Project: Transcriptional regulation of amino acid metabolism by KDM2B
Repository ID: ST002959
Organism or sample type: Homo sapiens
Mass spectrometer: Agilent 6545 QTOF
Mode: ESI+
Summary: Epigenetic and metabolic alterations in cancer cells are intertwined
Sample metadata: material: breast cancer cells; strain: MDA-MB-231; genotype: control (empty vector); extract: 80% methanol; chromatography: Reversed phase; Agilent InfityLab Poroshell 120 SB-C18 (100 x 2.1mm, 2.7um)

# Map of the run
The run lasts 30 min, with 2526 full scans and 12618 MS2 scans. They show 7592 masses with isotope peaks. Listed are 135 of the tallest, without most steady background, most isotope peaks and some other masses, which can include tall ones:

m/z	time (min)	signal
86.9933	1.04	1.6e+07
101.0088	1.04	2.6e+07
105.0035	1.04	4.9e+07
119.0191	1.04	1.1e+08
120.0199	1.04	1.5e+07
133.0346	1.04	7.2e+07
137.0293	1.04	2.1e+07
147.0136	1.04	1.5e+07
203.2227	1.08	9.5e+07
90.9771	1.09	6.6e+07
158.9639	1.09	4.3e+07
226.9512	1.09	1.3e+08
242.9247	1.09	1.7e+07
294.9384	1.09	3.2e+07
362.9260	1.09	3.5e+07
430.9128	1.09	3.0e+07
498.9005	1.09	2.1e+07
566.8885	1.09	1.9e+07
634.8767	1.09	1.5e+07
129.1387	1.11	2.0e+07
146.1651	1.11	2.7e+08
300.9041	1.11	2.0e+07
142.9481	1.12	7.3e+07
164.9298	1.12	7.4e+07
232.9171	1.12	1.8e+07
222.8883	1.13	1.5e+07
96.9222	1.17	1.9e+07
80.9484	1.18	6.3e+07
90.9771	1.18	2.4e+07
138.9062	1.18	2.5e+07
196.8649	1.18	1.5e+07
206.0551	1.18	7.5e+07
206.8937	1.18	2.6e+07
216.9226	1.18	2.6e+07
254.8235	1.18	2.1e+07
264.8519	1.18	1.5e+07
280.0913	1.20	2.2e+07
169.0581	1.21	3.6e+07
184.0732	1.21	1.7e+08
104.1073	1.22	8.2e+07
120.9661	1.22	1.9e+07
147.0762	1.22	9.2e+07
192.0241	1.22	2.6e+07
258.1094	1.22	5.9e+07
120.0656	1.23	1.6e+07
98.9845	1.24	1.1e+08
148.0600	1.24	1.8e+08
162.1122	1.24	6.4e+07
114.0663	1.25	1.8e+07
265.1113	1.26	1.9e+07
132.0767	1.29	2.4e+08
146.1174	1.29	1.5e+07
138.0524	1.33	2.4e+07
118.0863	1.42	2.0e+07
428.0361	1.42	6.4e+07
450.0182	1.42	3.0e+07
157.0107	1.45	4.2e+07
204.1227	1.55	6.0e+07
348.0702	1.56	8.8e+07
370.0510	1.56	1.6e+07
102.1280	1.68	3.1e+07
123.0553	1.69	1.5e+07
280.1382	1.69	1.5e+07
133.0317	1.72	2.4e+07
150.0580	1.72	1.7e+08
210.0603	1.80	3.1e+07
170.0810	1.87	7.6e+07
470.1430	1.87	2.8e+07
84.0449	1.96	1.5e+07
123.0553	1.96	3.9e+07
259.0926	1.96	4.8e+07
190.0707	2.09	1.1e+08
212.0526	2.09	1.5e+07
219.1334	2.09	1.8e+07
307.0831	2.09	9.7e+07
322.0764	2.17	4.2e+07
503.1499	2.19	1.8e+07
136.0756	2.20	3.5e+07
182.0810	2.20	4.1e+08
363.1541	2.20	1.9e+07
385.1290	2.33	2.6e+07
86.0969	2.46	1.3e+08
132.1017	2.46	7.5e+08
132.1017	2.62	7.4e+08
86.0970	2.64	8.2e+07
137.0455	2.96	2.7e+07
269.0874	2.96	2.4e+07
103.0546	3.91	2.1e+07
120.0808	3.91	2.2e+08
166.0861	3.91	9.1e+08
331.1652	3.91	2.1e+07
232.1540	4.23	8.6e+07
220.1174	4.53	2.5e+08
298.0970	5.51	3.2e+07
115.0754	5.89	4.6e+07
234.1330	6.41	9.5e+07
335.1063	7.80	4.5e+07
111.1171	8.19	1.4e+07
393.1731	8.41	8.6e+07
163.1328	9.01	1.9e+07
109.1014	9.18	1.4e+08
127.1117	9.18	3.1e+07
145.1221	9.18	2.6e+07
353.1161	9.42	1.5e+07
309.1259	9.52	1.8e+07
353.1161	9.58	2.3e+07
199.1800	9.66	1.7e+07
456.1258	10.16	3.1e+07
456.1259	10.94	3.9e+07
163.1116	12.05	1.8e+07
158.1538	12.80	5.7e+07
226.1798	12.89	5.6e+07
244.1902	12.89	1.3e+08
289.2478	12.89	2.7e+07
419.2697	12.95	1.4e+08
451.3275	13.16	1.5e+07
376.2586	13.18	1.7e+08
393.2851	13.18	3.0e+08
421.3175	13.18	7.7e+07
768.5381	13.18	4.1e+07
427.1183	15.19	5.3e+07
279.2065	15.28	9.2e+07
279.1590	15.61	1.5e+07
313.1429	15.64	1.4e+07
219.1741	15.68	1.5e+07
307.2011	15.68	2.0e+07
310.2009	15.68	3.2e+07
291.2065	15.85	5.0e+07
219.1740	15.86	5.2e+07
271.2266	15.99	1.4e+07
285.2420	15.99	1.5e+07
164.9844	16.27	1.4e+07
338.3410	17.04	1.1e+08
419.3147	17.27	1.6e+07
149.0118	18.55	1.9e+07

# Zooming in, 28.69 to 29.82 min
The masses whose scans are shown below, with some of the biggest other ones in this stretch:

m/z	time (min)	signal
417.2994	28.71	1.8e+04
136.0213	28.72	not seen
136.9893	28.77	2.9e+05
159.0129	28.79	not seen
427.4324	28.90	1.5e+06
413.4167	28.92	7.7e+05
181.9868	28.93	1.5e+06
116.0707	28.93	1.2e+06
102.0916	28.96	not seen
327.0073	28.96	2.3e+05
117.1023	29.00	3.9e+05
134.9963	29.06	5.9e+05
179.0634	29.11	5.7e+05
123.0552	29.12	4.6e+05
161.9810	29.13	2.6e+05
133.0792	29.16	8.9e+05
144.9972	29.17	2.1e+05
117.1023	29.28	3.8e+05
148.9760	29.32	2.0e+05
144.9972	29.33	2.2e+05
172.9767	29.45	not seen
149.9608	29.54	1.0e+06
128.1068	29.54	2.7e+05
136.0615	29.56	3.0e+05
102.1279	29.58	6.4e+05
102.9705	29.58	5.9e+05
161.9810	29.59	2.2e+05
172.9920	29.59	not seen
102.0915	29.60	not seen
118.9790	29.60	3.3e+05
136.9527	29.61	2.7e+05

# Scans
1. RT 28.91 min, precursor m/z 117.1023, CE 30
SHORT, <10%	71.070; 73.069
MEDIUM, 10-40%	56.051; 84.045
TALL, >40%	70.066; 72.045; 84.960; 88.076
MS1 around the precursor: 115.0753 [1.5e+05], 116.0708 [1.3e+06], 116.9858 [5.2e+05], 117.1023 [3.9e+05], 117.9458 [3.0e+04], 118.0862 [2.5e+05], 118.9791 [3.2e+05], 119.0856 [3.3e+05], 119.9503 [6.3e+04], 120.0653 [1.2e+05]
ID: Ion C5H13N2O+, likely [M+H]+ of C5H12N2O; structure open. Estimated probability 0.90. The spectrum may be mixed.
Assigned peaks: m/z 56.051 C3H6N+; m/z 70.066 C4H8N+; m/z 72.045 C3H6NO+; m/z 88.076 C4H10NO+
Candidates for C5H12N2O [M+H]+, with the chance of each: Tetramethylurea, CN(C)C(=O)N(C)C: 0.56; none of these: 0.44

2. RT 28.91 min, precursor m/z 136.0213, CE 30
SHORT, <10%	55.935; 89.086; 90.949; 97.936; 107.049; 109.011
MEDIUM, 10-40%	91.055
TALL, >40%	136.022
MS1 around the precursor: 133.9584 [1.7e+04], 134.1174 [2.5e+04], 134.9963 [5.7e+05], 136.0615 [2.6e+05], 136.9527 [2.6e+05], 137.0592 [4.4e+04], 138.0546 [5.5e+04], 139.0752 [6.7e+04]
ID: Best ion formula, uncertain: C7H6NS+. This scan alone may not settle the call.

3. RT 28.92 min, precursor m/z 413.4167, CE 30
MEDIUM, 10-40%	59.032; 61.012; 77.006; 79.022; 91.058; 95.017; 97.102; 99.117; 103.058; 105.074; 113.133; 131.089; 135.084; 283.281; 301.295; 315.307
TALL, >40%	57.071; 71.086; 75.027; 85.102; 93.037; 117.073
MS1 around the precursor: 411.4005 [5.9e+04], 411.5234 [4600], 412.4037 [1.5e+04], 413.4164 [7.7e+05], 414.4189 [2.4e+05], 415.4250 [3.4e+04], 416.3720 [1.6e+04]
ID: By mass alone: 113.133 C8H17+, 99.117 C7H15+, 97.102 C7H13+, 85.102 C6H13+, 71.086 C5H11+. No confident formula. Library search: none.

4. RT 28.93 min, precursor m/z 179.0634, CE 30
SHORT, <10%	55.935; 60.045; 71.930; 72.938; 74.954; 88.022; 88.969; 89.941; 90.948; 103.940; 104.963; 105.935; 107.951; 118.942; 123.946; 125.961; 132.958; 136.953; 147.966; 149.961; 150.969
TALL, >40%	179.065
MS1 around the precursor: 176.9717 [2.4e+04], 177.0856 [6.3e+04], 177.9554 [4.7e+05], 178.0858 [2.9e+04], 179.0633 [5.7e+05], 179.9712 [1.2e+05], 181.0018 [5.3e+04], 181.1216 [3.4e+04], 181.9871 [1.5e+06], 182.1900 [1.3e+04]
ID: Likely inorganic or metal-containing ion. Estimated probability 0.80.

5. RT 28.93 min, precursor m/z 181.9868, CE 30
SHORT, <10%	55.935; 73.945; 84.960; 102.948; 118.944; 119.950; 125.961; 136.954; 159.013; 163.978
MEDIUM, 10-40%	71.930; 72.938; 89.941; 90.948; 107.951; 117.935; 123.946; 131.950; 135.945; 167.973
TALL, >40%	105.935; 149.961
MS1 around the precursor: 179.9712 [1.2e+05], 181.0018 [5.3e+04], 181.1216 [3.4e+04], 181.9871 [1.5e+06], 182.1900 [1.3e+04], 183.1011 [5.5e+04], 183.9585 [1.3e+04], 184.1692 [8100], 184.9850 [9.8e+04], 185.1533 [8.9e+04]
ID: Likely inorganic or metal-containing ion. Estimated probability 0.80.

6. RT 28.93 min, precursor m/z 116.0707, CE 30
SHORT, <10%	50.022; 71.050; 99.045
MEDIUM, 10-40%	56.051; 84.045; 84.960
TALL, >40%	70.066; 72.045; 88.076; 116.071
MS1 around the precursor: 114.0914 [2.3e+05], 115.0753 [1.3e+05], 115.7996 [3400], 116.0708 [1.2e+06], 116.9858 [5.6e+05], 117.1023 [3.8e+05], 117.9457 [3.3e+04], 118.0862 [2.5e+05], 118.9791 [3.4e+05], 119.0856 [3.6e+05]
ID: Ion C5H10NO2+, likely [M+H]+ of C5H9NO2; structure open. Estimated probability 0.77.
Assigned peaks: m/z 56.051 C3H6N+; m/z 70.066 C4H8N+; m/z 71.050 C4H7O+; m/z 72.045 C3H6NO+; m/z 84.045 C4H6NO+; m/z 88.076 C4H10NO+; m/z 99.045 C5H7O2+; m/z 116.071 precursor

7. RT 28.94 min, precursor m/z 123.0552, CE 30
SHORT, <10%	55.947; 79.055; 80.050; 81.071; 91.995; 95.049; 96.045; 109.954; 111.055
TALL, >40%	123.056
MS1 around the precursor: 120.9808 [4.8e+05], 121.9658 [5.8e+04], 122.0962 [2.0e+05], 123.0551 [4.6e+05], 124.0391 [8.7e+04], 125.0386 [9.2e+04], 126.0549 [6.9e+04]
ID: Tentatively Nicotinamide, NC(=O)c1cccnc1 or a related isomer (C6H6N2O, [M+H]+).

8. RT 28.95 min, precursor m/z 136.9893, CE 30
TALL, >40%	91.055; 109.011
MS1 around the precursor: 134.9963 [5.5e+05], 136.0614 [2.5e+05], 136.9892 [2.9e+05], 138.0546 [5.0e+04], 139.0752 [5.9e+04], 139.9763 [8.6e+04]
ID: Likely inorganic or metal-containing ion. This scan alone may not settle the call. Estimated probability 0.78.

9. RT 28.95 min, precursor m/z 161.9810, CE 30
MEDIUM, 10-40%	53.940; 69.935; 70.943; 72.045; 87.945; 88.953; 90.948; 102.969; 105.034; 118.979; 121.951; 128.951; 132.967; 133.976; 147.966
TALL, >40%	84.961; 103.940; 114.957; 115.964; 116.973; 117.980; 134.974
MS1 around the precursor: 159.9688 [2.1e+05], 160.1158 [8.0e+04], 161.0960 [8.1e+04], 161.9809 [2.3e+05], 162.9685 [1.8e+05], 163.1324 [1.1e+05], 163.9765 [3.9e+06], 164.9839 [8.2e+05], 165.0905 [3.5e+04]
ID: Likely inorganic or metal-containing ion. Estimated probability 0.80.

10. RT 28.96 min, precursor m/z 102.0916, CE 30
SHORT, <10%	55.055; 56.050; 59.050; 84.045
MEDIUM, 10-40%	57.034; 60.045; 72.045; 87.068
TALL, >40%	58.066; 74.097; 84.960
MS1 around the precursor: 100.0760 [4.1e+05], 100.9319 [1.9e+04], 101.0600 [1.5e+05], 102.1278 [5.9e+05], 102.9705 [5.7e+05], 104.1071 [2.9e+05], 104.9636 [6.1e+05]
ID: Best ion formula, uncertain: C5H12NO+. Estimated probability 0.84.
Assigned peaks: m/z 55.055 C4H7+; m/z 56.050 C3H6N+; m/z 57.034 C3H5O+; m/z 58.066 C3H8N+; m/z 59.050 C3H7O+; m/z 60.045 C2H6NO+; m/z 72.045 C3H6NO+; m/z 74.097 C4H12N+

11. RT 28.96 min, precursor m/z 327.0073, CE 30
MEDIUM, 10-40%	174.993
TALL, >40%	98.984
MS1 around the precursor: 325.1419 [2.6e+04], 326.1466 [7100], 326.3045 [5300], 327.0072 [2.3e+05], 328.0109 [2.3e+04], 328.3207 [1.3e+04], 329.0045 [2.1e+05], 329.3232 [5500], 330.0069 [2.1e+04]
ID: Tentatively Tris(1-chloro-2-propyl)phosphate, CC(CCl)OP(=O)(OC(C)CCl)OC(C)CCl or a related isomer (C9H18Cl3O4P, [M+H]+). Estimated probability 0.54. Class: Organic phosphoric acids and derivatives.
Candidates for C9H18Cl3O4P [M+H]+, with the chance of each: Tris(1-chloro-2-propyl)phosphate, CC(CCl)OP(=O)(OC(C)CCl)OC(C)CCl: 0.40; Tris(2-chloropropyl) phosphate, CC(Cl)COP(=O)(OCC(C)Cl)OCC(C)Cl: 0.09; none of these: 0.51

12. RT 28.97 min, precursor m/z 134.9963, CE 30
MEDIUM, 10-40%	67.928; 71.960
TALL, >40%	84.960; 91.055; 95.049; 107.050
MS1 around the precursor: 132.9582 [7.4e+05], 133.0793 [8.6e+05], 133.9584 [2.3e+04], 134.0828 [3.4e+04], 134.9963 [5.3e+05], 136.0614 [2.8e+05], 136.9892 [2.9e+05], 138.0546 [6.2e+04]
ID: No confident formula. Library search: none.

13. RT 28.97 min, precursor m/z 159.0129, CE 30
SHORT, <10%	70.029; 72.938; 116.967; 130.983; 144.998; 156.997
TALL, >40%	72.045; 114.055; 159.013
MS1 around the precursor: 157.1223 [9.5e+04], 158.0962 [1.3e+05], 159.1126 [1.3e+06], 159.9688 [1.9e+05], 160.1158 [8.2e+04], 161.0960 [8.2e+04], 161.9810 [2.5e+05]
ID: Likely inorganic or metal-containing ion. This scan alone may not settle the call. Estimated probability 0.78.

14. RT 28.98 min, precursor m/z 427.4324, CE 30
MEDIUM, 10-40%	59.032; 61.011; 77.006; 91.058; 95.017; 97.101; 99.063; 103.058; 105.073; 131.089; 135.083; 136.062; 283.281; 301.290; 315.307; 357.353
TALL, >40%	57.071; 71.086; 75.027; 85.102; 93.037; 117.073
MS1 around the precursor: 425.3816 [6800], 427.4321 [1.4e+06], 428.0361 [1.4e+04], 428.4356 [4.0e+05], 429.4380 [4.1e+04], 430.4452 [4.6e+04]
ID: By mass alone: 136.062 C5H6N5+, 97.101 C7H13+, 85.102 C6H13+, 71.086 C5H11+. No confident formula. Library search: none.

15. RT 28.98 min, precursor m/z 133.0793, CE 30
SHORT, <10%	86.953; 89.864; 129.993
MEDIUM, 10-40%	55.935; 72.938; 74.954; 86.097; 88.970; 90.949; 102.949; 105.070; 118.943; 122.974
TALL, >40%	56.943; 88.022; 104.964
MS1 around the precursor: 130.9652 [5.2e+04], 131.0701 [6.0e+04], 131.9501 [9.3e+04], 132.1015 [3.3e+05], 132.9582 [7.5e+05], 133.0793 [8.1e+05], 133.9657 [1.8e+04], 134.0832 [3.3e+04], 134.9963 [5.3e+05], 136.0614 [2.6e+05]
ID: Best ion formula, uncertain: C5H13N2S+. Some main peaks are unassigned, so the spectrum may be mixed.

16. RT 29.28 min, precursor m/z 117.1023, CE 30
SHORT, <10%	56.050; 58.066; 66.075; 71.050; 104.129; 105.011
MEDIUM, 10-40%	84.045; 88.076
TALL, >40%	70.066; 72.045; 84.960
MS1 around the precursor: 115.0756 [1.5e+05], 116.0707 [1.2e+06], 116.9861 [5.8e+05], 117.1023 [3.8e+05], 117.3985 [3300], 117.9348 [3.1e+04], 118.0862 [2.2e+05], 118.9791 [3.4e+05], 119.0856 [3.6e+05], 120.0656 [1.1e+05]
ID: Ion C5H13N2O+, likely [M+H]+ of C5H12N2O; structure open. Estimated probability 0.90. The spectrum may be mixed.
Assigned peaks: m/z 56.050 C3H6N+; m/z 58.066 C3H8N+; m/z 70.066 C4H8N+; m/z 71.050 C4H7O+; m/z 72.045 C3H6NO+; m/z 88.076 C4H10NO+
Candidates for C5H12N2O [M+H]+, with the chance of each: Tetramethylurea, CN(C)C(=O)N(C)C: 0.56; none of these: 0.44

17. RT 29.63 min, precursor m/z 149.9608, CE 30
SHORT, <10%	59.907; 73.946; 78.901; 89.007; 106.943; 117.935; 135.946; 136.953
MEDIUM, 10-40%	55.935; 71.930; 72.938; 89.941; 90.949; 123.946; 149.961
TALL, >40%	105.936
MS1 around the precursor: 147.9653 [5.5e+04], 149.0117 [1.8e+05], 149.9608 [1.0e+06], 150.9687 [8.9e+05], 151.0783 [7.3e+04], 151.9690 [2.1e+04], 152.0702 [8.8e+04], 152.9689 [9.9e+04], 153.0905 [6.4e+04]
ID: Likely inorganic or metal-containing ion. Estimated probability 0.80.

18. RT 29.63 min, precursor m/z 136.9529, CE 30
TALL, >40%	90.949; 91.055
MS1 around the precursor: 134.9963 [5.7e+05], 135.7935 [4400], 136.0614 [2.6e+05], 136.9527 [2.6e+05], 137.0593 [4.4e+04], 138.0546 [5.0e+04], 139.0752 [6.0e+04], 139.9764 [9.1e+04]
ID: Likely iron adduct ion: FeCH5O4+. This scan alone may not settle the call. Estimated probability 0.93.

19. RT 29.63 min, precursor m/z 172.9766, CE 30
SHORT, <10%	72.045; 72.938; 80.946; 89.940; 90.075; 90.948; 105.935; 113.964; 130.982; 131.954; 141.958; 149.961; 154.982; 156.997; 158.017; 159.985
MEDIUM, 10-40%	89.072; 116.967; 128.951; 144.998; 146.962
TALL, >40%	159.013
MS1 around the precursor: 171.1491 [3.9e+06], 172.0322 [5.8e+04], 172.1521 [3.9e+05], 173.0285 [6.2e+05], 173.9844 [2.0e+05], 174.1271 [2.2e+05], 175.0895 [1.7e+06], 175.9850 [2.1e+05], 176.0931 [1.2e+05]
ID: Likely inorganic or metal-containing ion. Estimated probability 0.80.

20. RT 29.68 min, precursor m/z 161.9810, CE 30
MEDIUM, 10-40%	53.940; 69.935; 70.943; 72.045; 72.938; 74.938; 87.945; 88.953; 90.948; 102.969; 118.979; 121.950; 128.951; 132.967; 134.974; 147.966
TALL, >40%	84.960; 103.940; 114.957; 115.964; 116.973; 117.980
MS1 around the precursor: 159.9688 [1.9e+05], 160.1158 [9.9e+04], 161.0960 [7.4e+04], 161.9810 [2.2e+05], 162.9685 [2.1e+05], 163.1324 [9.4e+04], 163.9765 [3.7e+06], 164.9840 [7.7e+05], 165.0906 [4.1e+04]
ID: Likely inorganic or metal-containing ion. Estimated probability 0.80.

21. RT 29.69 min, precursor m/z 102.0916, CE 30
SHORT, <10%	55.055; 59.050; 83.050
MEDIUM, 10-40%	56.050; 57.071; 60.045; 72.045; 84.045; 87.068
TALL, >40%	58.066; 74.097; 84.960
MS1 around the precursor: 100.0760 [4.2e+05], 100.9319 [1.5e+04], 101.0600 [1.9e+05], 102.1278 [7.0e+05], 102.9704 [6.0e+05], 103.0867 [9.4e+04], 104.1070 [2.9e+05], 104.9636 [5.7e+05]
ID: Best ion formula, uncertain: C5H12NO+. Estimated probability 0.84.
Assigned peaks: m/z 55.055 C4H7+; m/z 56.050 C3H6N+; m/z 57.071 C4H9+; m/z 58.066 C3H8N+; m/z 59.050 C3H7O+; m/z 60.045 C2H6NO+; m/z 72.045 C3H6NO+; m/z 74.097 C4H12N+

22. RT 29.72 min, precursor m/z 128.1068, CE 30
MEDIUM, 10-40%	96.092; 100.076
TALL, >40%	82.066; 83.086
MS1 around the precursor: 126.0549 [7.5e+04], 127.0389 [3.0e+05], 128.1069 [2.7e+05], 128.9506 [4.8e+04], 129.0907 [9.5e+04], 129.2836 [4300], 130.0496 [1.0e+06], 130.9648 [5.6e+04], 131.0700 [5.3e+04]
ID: Ion C7H14NO+, likely [M+H]+ of C7H13NO; structure open. Estimated probability 0.81.
Assigned peaks: m/z 82.066 C5H8N+; m/z 83.086 C6H11+; m/z 100.076 C5H10NO+
Candidates for C7H13NO [M+H]+, with the chance of each: N-Cyclohexylformamide, O=CNC1CCCCC1: 0.30; Cyclohexanecarboxamide, NC(=O)C1CCCCC1: 0.06; none of these: 0.64

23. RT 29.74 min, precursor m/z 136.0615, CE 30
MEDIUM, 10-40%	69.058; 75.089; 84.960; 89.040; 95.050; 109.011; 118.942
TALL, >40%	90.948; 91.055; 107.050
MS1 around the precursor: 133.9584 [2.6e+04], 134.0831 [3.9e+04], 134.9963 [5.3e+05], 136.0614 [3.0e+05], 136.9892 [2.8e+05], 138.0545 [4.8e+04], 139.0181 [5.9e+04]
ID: Best ion formula, uncertain: C5H6N5+.

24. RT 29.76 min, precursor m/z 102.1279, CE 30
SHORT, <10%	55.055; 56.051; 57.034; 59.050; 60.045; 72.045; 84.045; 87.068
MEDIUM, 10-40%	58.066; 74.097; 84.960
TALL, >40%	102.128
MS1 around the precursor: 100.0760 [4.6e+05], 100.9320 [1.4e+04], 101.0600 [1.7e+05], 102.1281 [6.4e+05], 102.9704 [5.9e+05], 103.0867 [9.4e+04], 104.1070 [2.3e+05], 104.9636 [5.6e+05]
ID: Best ion formula, uncertain: C6H16N+.

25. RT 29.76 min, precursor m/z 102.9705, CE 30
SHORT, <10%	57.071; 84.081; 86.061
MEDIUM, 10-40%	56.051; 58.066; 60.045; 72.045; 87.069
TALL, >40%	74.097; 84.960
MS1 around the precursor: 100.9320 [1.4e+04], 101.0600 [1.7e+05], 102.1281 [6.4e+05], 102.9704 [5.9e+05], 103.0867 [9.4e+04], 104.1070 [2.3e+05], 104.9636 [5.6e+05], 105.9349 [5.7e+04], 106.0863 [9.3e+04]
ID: Losses from the precursor: H2O to 84.960. No confident formula. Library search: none.

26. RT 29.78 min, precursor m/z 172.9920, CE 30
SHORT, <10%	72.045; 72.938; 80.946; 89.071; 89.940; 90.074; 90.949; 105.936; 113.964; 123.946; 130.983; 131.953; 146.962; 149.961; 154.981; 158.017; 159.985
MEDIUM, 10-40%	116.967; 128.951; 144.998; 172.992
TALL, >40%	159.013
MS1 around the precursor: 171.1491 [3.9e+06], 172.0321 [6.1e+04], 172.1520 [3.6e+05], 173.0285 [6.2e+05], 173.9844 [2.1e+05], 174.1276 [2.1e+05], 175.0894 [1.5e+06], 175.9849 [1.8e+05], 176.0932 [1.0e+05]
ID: Likely inorganic or metal-containing ion. Estimated probability 0.80.

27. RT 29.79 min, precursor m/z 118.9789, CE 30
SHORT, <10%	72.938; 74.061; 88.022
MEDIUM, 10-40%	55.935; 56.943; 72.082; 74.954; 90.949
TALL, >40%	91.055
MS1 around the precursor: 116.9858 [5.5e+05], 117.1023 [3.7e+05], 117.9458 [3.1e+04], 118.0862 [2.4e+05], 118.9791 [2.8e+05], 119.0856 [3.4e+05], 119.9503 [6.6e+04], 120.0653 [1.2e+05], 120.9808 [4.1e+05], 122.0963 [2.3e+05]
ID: Likely inorganic or metal-containing ion. This scan alone may not settle the call. Estimated probability 0.78. The spectrum may be mixed.

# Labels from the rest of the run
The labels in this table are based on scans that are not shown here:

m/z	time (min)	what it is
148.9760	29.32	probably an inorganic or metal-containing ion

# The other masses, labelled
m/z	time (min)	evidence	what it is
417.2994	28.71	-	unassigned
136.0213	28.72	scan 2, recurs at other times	tentatively C7H6NS+ (not in the survey scan, so doubtful) (perhaps background, or a peak's tail)
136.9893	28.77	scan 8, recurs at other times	probably an inorganic or metal-containing ion (perhaps background, or a peak's tail)
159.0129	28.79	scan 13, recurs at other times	probably an inorganic or metal-containing ion (not in the survey scan, so doubtful) (perhaps background, or a peak's tail)
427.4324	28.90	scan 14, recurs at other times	unassigned (perhaps background, or a peak's tail)
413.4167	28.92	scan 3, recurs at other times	unassigned (perhaps background, or a peak's tail)
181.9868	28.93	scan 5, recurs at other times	probably an inorganic or metal-containing ion (perhaps background, or a peak's tail)
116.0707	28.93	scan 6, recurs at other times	probably C5H9NO2 [M+H]+ (perhaps background, or a peak's tail)
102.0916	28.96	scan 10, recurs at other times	tentatively C5H12NO+ (not in the survey scan, so doubtful) (perhaps background, or a peak's tail)
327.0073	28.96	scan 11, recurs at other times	tentatively Tris(1-chloro-2-propyl)phosphate or an isomer, C9H18Cl3O4P [M+H]+, usually a lab contaminant (perhaps background, or a peak's tail)
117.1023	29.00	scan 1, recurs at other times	probably C5H12N2O [M+H]+ (the spectrum may be mixed) (perhaps background, or a peak's tail)
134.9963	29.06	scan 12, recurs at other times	unassigned (perhaps background, or a peak's tail)
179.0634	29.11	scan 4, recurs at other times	probably an inorganic or metal-containing ion (perhaps background, or a peak's tail)
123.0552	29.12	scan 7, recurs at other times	tentatively Nicotinamide or an isomer, C6H6N2O [M+H]+ (perhaps background, or a peak's tail)
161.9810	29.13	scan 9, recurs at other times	probably an inorganic or metal-containing ion (perhaps background, or a peak's tail)
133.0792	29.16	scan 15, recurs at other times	tentatively C5H13N2S+ (the spectrum may be mixed) (perhaps background, or a peak's tail)
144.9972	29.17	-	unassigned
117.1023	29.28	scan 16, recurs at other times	probably C5H12N2O [M+H]+ (the spectrum may be mixed) (perhaps background, or a peak's tail)
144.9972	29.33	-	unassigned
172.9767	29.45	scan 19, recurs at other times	probably an inorganic or metal-containing ion (not in the survey scan, so doubtful) (perhaps background, or a peak's tail)
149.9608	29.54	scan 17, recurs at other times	probably an inorganic or metal-containing ion (perhaps background, or a peak's tail)
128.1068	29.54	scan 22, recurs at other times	probably C7H13NO [M+H]+ (perhaps background, or a peak's tail)
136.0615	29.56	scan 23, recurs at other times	tentatively C5H6N5+ (perhaps background, or a peak's tail)
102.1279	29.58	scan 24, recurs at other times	tentatively C6H16N+ (perhaps background, or a peak's tail)
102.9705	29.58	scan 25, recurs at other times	unassigned (perhaps background, or a peak's tail)
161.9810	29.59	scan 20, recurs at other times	probably an inorganic or metal-containing ion (perhaps background, or a peak's tail)
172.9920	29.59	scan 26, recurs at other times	probably an inorganic or metal-containing ion (not in the survey scan, so doubtful) (perhaps background, or a peak's tail)
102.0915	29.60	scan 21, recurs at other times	tentatively C5H12NO+ (not in the survey scan, so doubtful) (perhaps background, or a peak's tail)
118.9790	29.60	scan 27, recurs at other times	probably an inorganic or metal-containing ion (perhaps background, or a peak's tail)
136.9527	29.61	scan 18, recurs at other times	probably an iron adduct ion (perhaps background, or a peak's tail)